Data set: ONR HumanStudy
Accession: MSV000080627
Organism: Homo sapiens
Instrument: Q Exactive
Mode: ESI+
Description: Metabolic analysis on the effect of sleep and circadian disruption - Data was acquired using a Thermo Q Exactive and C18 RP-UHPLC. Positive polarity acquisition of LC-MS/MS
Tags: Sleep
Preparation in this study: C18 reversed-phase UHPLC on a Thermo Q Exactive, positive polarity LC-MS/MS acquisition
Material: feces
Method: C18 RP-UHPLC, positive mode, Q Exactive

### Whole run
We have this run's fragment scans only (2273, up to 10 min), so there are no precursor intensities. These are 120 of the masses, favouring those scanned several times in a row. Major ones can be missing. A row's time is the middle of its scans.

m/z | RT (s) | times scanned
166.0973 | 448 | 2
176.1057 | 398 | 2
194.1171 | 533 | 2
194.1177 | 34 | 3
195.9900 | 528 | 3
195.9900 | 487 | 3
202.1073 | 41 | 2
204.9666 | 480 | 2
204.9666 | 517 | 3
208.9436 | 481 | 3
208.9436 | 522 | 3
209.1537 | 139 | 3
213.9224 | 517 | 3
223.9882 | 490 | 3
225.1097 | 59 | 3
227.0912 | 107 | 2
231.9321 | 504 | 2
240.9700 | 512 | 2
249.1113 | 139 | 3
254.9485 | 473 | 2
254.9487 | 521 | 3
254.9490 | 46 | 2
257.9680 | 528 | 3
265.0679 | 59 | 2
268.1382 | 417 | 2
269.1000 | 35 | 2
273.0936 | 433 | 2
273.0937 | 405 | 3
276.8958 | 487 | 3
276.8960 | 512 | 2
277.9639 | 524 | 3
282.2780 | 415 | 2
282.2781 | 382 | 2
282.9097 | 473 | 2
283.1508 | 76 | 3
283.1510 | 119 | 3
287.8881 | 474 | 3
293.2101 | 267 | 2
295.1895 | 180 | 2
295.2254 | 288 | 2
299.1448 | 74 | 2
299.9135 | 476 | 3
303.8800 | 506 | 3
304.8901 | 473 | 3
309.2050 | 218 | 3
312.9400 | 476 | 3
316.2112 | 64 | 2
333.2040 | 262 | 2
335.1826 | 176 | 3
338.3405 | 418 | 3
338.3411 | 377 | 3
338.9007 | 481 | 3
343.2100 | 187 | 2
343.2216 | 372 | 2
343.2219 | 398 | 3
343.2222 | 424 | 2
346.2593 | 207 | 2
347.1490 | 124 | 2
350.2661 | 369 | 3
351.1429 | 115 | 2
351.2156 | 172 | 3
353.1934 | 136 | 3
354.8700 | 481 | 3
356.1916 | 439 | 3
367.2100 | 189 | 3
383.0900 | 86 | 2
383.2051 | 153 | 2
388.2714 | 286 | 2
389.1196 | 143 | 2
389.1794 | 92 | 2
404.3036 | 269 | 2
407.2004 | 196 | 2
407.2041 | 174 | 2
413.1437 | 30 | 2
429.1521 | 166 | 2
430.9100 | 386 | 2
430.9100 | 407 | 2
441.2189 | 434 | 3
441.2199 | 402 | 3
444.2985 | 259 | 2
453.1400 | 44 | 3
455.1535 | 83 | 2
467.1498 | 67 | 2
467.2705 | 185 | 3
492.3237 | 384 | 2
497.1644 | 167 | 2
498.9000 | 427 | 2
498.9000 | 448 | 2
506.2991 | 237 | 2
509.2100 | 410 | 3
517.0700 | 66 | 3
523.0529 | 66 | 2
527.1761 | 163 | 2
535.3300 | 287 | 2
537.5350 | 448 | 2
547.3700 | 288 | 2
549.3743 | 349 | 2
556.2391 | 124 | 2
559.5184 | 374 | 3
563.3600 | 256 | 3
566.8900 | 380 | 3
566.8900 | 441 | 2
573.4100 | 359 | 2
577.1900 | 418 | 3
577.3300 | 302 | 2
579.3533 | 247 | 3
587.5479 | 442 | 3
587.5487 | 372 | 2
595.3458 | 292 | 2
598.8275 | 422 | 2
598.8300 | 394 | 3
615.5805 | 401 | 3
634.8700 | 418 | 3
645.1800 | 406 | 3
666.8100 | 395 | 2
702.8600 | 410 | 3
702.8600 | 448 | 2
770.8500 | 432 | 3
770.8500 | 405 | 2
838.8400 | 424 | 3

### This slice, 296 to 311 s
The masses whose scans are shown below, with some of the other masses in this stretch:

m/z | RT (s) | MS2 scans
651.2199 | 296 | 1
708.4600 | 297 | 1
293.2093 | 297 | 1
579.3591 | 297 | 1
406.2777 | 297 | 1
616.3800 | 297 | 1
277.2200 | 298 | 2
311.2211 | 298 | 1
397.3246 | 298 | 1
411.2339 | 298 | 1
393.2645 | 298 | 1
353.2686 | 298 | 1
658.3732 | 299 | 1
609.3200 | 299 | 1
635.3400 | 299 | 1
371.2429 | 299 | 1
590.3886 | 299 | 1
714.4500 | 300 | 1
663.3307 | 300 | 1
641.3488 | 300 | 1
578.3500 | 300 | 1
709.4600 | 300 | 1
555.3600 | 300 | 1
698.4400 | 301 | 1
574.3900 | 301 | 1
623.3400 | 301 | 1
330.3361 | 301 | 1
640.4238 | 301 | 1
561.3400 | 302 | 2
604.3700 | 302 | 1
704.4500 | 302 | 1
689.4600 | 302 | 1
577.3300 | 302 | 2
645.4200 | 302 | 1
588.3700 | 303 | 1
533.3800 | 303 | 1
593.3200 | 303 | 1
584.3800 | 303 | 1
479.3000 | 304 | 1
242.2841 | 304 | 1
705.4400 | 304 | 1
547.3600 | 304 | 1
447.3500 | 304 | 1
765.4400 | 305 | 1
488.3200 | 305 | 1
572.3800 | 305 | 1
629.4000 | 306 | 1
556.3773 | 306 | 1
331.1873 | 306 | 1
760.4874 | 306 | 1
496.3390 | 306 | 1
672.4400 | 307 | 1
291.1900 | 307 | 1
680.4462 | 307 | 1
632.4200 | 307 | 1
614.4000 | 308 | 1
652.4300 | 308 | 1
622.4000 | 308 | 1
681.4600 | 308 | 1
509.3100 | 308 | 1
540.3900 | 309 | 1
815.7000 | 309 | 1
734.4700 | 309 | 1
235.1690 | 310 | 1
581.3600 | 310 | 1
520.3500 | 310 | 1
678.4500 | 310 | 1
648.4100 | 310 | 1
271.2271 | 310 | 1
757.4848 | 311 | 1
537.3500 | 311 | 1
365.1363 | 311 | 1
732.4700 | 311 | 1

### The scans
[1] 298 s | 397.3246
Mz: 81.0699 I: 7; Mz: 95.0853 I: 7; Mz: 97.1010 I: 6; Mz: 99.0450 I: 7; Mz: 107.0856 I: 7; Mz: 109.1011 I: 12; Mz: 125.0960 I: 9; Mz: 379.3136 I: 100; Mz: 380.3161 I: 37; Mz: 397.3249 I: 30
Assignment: Losses from the precursor: H2O to 379.3136. Tentative formulas, best first: C26H41N2O+ 0.59. The first would be C26H40N2O as [M+H]+. Under C26H41N2O+: assigned product ions: 379.3136 C26H39N2+, 109.1011 C8H13+, 107.0856 C8H11+, 97.1010 C7H13+, 95.0853 C7H11+, 81.0699 C6H9+.

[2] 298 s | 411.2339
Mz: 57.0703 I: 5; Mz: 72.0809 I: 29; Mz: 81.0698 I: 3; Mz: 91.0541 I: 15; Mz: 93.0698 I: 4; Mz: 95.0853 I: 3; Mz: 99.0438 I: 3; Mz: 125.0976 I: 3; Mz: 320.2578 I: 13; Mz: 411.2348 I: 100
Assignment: Likely formula C20H36O7 ([M+Na]+, ion C20H36NaO7+). This scan alone may not settle the call.
Peak formulas, by exact mass: 411.2348 precursor; 99.0438 C5H7O2+; 95.0853 C7H11+; 93.0698 C7H9+; 91.0541 C7H7+; 81.0698 C6H9+; 57.0703 C4H9+

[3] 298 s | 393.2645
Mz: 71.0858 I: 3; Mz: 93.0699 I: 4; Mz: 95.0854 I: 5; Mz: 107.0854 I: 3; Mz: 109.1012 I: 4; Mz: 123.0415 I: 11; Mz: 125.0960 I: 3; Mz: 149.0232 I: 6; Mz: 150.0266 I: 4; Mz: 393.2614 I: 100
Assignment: Ion formula probably C23H37O5+.
Peak formulas, by exact mass: 393.2614 precursor; 149.0232 C8H5O3+; 109.1012 C8H13+; 107.0854 C8H11+; 95.0854 C7H11+; 93.0699 C7H9+; 71.0858 C5H11+

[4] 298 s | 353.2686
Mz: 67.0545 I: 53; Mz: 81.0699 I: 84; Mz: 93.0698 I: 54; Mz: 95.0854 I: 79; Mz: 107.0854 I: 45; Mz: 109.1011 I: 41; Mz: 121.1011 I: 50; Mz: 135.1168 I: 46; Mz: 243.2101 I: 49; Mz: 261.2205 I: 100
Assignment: Tentatively the lipid MG 18:3 (C21H36O4, [M+H]+).
Peak formulas, by exact mass: 261.2205 C18H29O+; 243.2101 C18H27+; 135.1168 C10H15+; 121.1011 C9H13+; 109.1011 C8H13+; 107.0854 C8H11+; 95.0854 C7H11+; 93.0698 C7H9+; 81.0699 C6H9+; 67.0545 C5H7+

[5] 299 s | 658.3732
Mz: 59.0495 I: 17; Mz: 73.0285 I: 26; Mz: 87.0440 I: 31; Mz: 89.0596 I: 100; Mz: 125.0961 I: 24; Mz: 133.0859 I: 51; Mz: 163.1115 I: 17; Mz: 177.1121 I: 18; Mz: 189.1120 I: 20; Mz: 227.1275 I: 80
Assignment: Fragments with one fitting formula: 89.0596 C4H9O2+, 87.0440 C4H7O2+, 73.0285 C3H5O2+, 59.0495 C3H7O+. Often a marker: 89.0596 (polyethylene glycol unit); isomers are possible.

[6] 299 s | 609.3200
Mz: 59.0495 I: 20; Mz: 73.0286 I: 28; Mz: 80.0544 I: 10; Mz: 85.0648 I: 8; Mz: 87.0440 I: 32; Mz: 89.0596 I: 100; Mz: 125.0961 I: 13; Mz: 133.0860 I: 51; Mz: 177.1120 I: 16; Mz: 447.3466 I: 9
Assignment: Ion formula probably C30H50NaO11+.
Peak formulas, by exact mass: 177.1120 C8H17O4+; 133.0860 C6H13O3+; 89.0596 C4H9O2+; 87.0440 C4H7O2+; 85.0648 C5H9O+; 73.0286 C3H5O2+; 59.0495 C3H7O+

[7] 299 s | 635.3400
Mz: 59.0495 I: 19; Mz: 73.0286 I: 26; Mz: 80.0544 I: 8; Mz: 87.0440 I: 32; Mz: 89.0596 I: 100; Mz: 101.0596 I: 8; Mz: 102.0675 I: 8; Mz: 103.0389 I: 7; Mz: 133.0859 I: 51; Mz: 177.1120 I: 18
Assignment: Likely formula C32H52O11 ([M+Na]+, ion C32H52NaO11+). Another ion of the same compound would help confirm this.
Peak formulas, by exact mass: 177.1120 C8H17O4+; 133.0859 C6H13O3+; 103.0389 C4H7O3+; 101.0596 C5H9O2+; 89.0596 C4H9O2+; 87.0440 C4H7O2+; 73.0286 C3H5O2+; 59.0495 C3H7O+

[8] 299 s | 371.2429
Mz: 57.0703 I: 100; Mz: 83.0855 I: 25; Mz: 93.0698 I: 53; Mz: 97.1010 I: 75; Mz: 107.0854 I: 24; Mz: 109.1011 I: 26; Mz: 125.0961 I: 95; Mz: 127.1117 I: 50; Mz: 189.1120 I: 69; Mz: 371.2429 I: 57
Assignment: Comes out with scan 2, and the two masses fit one molecule, C20H36O7, as [M+Na]+ there and [M+H-H2O]+ here. The ion is then C20H35O6+.
Peak formulas, by exact mass: 371.2429 precursor; 189.1120 C9H17O4+; 127.1117 C8H15O+; 109.1011 C8H13+; 107.0854 C8H11+; 97.1010 C7H13+; 93.0698 C7H9+; 83.0855 C6H11+; 57.0703 C4H9+

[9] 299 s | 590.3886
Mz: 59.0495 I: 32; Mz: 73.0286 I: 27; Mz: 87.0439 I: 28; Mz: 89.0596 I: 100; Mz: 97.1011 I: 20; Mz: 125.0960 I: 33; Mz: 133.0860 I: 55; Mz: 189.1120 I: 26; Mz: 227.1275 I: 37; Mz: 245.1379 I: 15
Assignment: Fragments with one fitting formula: 97.1011 C7H13+, 89.0596 C4H9O2+, 87.0439 C4H7O2+, 73.0286 C3H5O2+, 59.0495 C3H7O+. Often a marker: 89.0596 (polyethylene glycol unit); isomers are possible. Tentative formulas, best first: C30H56NO10+ 0.21.

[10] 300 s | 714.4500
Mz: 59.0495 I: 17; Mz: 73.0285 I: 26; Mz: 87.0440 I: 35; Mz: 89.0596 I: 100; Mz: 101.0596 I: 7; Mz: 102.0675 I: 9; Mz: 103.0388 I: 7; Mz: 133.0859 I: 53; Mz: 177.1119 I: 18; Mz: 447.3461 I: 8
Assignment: Fragments with one fitting formula: 103.0388 C4H7O3+, 89.0596 C4H9O2+, 87.0440 C4H7O2+, 73.0285 C3H5O2+, 59.0495 C3H7O+. Often a marker: 89.0596 (polyethylene glycol unit); isomers are possible.

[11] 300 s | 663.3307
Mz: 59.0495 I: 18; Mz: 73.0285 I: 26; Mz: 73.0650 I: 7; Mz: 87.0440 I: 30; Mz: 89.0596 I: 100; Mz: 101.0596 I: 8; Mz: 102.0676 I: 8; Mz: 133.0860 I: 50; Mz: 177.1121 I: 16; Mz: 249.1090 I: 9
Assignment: Fragments with one fitting formula: 89.0596 C4H9O2+, 87.0440 C4H7O2+, 73.0285 C3H5O2+, 59.0495 C3H7O+. Often a marker: 89.0596 (polyethylene glycol unit); isomers are possible.

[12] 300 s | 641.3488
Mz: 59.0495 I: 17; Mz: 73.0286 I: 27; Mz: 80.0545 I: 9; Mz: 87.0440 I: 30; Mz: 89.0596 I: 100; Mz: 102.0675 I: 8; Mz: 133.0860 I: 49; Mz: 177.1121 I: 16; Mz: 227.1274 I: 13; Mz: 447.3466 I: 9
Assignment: Ion formula probably C31H54NaO12+. Another ion of the same compound would help confirm this.
Peak formulas, by exact mass: 177.1121 C8H17O4+; 133.0860 C6H13O3+; 89.0596 C4H9O2+; 87.0440 C4H7O2+; 73.0286 C3H5O2+; 59.0495 C3H7O+

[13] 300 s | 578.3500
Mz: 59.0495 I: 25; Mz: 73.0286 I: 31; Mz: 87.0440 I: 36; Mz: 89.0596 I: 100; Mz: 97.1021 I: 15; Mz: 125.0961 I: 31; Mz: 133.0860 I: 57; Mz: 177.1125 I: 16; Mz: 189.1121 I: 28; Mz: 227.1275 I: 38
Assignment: Fragments with one fitting formula: 97.1021 C7H13+, 89.0596 C4H9O2+, 87.0440 C4H7O2+, 73.0286 C3H5O2+, 59.0495 C3H7O+. Often a marker: 89.0596 (polyethylene glycol unit); isomers are possible.

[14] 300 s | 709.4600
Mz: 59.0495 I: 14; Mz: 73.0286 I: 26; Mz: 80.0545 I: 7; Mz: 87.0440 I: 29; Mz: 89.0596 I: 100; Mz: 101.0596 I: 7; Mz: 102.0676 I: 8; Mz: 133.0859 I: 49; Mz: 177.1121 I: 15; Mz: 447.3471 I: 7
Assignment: Fragments with one fitting formula: 89.0596 C4H9O2+, 87.0440 C4H7O2+, 73.0286 C3H5O2+, 59.0495 C3H7O+. Often a marker: 89.0596 (polyethylene glycol unit); isomers are possible.

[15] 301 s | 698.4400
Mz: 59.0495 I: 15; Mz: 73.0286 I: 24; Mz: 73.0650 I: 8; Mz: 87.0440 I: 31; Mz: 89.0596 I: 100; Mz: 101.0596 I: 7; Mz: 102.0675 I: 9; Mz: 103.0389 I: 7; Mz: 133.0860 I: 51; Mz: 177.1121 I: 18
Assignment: Fragments with one fitting formula: 103.0389 C4H7O3+, 89.0596 C4H9O2+, 87.0440 C4H7O2+, 73.0286 C3H5O2+, 59.0495 C3H7O+. Often a marker: 89.0596 (polyethylene glycol unit); isomers are possible. Tentative formulas, best first: C37H65NO9P+ 0.15.

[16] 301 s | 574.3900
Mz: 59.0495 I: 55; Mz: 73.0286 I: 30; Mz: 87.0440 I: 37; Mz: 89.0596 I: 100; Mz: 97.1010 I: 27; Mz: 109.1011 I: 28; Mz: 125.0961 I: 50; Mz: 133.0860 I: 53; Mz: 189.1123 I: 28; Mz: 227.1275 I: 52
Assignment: Fragments with one fitting formula: 109.1011 C8H13+, 97.1010 C7H13+, 89.0596 C4H9O2+, 87.0440 C4H7O2+, 73.0286 C3H5O2+, 59.0495 C3H7O+. Often a marker: 89.0596 (polyethylene glycol unit); isomers are possible. Tentative formulas, best first: C30H56NO9+ 0.12.

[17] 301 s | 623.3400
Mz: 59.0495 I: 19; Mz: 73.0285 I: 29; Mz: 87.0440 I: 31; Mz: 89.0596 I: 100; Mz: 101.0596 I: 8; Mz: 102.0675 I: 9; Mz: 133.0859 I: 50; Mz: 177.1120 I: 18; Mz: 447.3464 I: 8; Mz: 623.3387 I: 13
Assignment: Likely formula C31H52O11 ([M+Na]+, ion C31H52NaO11+). This scan alone may not settle the call.
Peak formulas, by exact mass: 623.3387 precursor; 177.1120 C8H17O4+; 133.0859 C6H13O3+; 101.0596 C5H9O2+; 89.0596 C4H9O2+; 87.0440 C4H7O2+; 73.0285 C3H5O2+; 59.0495 C3H7O+

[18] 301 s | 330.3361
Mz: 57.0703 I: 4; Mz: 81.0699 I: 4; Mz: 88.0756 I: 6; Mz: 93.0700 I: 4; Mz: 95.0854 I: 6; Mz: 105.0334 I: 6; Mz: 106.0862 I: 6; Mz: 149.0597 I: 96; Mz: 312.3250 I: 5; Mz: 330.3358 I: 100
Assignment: Likely formula C20H40O2 ([M+NH4]+, ion C20H44NO2+).

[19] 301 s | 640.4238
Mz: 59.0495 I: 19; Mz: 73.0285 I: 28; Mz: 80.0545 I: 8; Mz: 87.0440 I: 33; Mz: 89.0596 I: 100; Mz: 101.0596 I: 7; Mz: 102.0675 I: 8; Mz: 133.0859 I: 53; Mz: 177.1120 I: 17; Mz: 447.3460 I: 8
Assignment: Fragments with one fitting formula: 89.0596 C4H9O2+, 87.0440 C4H7O2+, 73.0285 C3H5O2+, 59.0495 C3H7O+. Often a marker: 89.0596 (polyethylene glycol unit); isomers are possible. Tentative formulas, best first: C31H62NO12+ 0.10.

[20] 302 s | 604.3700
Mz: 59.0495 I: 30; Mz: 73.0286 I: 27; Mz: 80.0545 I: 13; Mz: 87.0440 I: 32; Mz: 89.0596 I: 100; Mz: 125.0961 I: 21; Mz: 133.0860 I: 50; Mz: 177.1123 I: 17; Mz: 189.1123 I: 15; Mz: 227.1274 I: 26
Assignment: Ion formula probably C30H54NO11+.
Peak formulas, by exact mass: 227.1274 C12H19O4+; 189.1123 C9H17O4+; 177.1123 C8H17O4+; 133.0860 C6H13O3+; 89.0596 C4H9O2+; 87.0440 C4H7O2+; 73.0286 C3H5O2+; 59.0495 C3H7O+

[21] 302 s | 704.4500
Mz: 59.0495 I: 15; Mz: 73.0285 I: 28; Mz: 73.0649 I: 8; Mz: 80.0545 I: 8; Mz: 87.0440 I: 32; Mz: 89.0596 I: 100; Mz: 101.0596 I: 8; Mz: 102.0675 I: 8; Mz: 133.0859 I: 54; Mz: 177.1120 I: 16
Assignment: Fragments with one fitting formula: 89.0596 C4H9O2+, 87.0440 C4H7O2+, 73.0285 C3H5O2+, 59.0495 C3H7O+. Often a marker: 89.0596 (polyethylene glycol unit); isomers are possible. Tentative formulas, best first: C36H67NO10P+ 0.16.

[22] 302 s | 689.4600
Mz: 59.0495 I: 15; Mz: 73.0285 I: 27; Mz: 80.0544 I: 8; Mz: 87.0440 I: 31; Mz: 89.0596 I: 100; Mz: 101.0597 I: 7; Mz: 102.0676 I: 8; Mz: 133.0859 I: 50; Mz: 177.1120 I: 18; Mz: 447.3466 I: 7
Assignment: Fragments with one fitting formula: 89.0596 C4H9O2+, 87.0440 C4H7O2+, 73.0285 C3H5O2+, 59.0495 C3H7O+. Often a marker: 89.0596 (polyethylene glycol unit); isomers are possible. Tentative formulas, best first: C40H65O9+ 0.11.

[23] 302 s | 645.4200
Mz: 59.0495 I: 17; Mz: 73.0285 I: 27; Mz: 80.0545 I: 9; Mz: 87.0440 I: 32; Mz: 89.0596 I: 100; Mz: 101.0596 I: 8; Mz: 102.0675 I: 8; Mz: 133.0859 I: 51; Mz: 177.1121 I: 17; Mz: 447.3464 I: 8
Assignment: Fragments with one fitting formula: 89.0596 C4H9O2+, 87.0440 C4H7O2+, 73.0285 C3H5O2+, 59.0495 C3H7O+. Often a marker: 89.0596 (polyethylene glycol unit); isomers are possible. Tentative formulas, best first: C34H61O11+ 0.11.

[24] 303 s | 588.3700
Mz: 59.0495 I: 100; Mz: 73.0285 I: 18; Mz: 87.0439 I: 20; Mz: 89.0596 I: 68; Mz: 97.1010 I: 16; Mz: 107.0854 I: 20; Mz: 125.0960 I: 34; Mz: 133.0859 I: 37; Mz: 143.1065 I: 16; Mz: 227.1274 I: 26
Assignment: Likely formula C30H50O10 ([M+NH4]+, ion C30H54NO10+).
Peak formulas, by exact mass: 227.1274 C12H19O4+; 143.1065 C8H15O2+; 133.0859 C6H13O3+; 107.0854 C8H11+; 97.1010 C7H13+; 89.0596 C4H9O2+; 87.0439 C4H7O2+; 73.0285 C3H5O2+; 59.0495 C3H7O+

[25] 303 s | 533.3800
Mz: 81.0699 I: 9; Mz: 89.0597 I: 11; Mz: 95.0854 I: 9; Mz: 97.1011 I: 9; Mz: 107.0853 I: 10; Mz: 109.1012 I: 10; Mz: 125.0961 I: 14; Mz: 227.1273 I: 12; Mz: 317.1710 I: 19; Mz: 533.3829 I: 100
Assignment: Fragments with one fitting formula: 109.1012 C8H13+, 97.1011 C7H13+, 89.0597 C4H9O2+, 81.0699 C6H9+. Often a marker: 89.0597 (polyethylene glycol unit); isomers are possible.

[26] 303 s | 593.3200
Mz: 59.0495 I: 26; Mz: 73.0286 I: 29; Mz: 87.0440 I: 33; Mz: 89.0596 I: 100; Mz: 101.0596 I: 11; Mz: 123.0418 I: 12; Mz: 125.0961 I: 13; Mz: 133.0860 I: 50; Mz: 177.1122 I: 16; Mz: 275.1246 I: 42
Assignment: Fragments with one fitting formula: 89.0596 C4H9O2+, 87.0440 C4H7O2+, 73.0286 C3H5O2+, 59.0495 C3H7O+. Often a marker: 89.0596 (polyethylene glycol unit); isomers are possible.

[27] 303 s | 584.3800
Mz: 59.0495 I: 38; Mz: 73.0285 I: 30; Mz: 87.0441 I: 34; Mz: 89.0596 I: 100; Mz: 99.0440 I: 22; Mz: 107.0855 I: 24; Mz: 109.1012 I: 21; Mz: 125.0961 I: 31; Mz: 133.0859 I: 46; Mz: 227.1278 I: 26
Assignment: Fragments with one fitting formula: 109.1012 C8H13+, 107.0855 C8H11+, 89.0596 C4H9O2+, 87.0441 C4H7O2+, 73.0285 C3H5O2+, 59.0495 C3H7O+. Often a marker: 89.0596 (polyethylene glycol unit); isomers are possible. Tentative formulas, best first: C31H54NO9+ 0.17.

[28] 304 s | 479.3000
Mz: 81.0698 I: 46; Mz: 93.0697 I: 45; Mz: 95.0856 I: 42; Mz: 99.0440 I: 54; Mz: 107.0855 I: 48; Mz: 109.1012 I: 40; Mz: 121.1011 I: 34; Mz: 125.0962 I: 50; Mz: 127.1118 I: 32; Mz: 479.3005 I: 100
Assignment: Fragments with one fitting formula: 121.1011 C9H13+, 109.1012 C8H13+, 107.0855 C8H11+, 95.0856 C7H11+, 81.0698 C6H9+. Tentative formulas, best first: C27H43O7+ 0.50.

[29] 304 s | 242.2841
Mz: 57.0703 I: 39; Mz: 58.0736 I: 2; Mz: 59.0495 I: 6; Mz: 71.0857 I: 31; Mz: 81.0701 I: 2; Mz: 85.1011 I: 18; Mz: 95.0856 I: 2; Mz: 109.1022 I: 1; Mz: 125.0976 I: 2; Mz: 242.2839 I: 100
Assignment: The ion is C16H36N+.
Peak formulas, by exact mass: 242.2839 precursor; 85.1011 C6H13+; 71.0857 C5H11+; 57.0703 C4H9+

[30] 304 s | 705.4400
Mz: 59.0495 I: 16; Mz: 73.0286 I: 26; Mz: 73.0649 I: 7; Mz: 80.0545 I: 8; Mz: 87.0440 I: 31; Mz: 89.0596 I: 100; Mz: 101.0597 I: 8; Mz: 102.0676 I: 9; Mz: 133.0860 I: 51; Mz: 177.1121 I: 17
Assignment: Fragments with one fitting formula: 89.0596 C4H9O2+, 87.0440 C4H7O2+, 73.0286 C3H5O2+, 59.0495 C3H7O+. Often a marker: 89.0596 (polyethylene glycol unit); isomers are possible. Tentative formulas, best first: C36H65O13+ 0.12.

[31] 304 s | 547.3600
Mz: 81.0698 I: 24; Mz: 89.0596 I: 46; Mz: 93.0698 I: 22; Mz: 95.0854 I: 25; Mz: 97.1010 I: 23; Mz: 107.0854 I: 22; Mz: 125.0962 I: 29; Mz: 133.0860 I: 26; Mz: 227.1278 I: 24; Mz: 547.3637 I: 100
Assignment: Ion formula probably C30H52NaO7+. The call may need more than this one scan.
Peak formulas, by exact mass: 547.3637 precursor; 227.1278 C12H19O4+; 107.0854 C8H11+; 97.1010 C7H13+; 95.0854 C7H11+; 93.0698 C7H9+; 81.0698 C6H9+

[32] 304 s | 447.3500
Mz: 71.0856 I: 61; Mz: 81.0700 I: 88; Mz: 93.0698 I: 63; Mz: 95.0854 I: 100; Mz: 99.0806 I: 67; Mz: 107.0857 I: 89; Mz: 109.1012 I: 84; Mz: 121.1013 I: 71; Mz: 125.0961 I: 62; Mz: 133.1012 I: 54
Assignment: Ion formula probably C28H47O4+. This scan alone may not settle the call.
Ranked candidates for C28H46O4 [M+H]+: 3,5,9-Trihydroxyergost-7-en-6-one, CC(C)C(C)CCC(C)C1CCC2C3=CC(=O)C4(O)CC(O)CCC4(C)C3(O)CCC21C 0.10; Ganocalidophin C, CC(CCC(C)C(C)(C)O)C1CCC2(O)C3=CC(=O)C4CC(O)CCC4(C)C3CCC12C 0.05; other 0.85
Peak formulas, by exact mass: 133.1012 C10H13+; 121.1013 C9H13+; 109.1012 C8H13+; 107.0857 C8H11+; 99.0806 C6H11O+; 95.0854 C7H11+; 93.0698 C7H9+; 81.0700 C6H9+; 71.0856 C5H11+

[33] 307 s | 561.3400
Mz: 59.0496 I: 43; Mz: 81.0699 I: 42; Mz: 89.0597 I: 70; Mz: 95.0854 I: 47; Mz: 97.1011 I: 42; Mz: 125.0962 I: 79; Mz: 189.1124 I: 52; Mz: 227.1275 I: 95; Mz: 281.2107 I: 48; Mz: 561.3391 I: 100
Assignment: Ion formula probably C30H50NaO8+. The call may need more than this one scan.
Peak formulas, by exact mass: 561.3391 precursor; 227.1275 C12H19O4+; 189.1124 C9H17O4+; 97.1011 C7H13+; 95.0854 C7H11+; 81.0699 C6H9+; 59.0496 C3H7O+

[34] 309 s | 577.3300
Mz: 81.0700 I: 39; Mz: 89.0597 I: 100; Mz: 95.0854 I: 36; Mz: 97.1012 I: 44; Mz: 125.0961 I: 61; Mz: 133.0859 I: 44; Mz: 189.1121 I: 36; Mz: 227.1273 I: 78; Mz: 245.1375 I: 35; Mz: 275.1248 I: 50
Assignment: Ion formula probably C30H51NaO7P+. Another ion of the same compound would help confirm this.
Peak formulas, by exact mass: 189.1121 C9H17O4+; 97.1012 C7H13+; 95.0854 C7H11+; 81.0700 C6H9+

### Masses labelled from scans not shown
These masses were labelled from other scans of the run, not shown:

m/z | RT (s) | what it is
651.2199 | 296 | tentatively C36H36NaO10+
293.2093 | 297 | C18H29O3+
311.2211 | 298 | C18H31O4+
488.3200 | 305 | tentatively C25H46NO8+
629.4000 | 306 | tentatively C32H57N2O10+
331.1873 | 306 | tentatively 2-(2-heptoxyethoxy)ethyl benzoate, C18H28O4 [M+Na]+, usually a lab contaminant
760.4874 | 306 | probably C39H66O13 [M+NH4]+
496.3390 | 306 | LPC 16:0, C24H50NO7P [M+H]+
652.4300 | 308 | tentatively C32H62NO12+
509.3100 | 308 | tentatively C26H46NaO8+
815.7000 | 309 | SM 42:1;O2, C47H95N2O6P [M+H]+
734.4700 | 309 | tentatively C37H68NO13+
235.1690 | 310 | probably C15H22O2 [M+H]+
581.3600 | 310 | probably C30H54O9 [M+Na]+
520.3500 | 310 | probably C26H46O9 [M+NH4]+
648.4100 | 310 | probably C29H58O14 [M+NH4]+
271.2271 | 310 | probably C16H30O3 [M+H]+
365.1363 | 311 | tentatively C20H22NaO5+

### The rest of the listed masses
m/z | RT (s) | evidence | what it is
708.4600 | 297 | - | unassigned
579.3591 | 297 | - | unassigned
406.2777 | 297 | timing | probably [M+NH4]+ of the molecule that gives 411.2339 (C20H36O7)
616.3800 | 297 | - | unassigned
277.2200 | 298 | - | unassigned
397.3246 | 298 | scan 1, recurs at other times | unassigned (perhaps background, or a peak's tail)
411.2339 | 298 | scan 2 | probably C20H36O7 [M+Na]+
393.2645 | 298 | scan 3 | tentatively C23H37O5+
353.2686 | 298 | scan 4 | tentatively MG 18:3, C21H36O4 [M+H]+
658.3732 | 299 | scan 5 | unassigned
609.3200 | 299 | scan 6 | tentatively C30H50NaO11+
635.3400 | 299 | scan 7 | probably C32H52O11 [M+Na]+
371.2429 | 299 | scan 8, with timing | probably [M+H-H2O]+ of the molecule that gives 411.2339 (C20H36O7)
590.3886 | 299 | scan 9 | unassigned
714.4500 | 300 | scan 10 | unassigned
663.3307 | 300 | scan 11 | unassigned
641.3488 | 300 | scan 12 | tentatively C31H54NaO12+
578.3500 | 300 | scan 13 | unassigned
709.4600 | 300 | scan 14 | unassigned
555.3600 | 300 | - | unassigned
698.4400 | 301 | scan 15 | unassigned
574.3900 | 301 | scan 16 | unassigned
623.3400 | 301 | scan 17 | probably C31H52O11 [M+Na]+
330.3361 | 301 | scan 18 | probably C20H40O2 [M+NH4]+
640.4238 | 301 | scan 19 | unassigned
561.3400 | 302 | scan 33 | tentatively C30H50NaO8+
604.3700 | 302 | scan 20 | tentatively C30H54NO11+
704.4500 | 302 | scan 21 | unassigned
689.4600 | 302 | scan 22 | unassigned
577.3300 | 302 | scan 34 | tentatively C30H51NaO7P+
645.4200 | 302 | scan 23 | unassigned
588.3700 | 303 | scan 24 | probably C30H50O10 [M+NH4]+
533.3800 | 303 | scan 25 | unassigned
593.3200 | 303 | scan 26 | unassigned
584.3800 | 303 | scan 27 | unassigned
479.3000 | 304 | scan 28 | unassigned
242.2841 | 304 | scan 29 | C16H36N+
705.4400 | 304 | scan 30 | unassigned
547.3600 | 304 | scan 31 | tentatively C30H52NaO7+
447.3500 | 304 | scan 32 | tentatively C28H47O4+
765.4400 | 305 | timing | probably [M+Na]+ of the molecule that gives 760.4874 (C39H66O13)
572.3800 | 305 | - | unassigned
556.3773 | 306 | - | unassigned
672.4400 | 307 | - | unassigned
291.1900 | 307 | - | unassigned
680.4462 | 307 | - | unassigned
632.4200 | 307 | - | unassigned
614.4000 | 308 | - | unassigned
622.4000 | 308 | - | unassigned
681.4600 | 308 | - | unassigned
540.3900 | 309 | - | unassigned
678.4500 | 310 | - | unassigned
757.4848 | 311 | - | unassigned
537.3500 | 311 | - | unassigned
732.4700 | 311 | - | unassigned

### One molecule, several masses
- At 298 s, 3 masses probably come from one molecule, C20H36O7: 411.2339 [M+Na]+, 406.2777 [M+NH4]+ and 371.2429 [M+H-H2O]+.
- At 306 s, 2 masses probably come from one molecule, C39H66O13: 760.4874 [M+NH4]+ and 765.4400 [M+Na]+.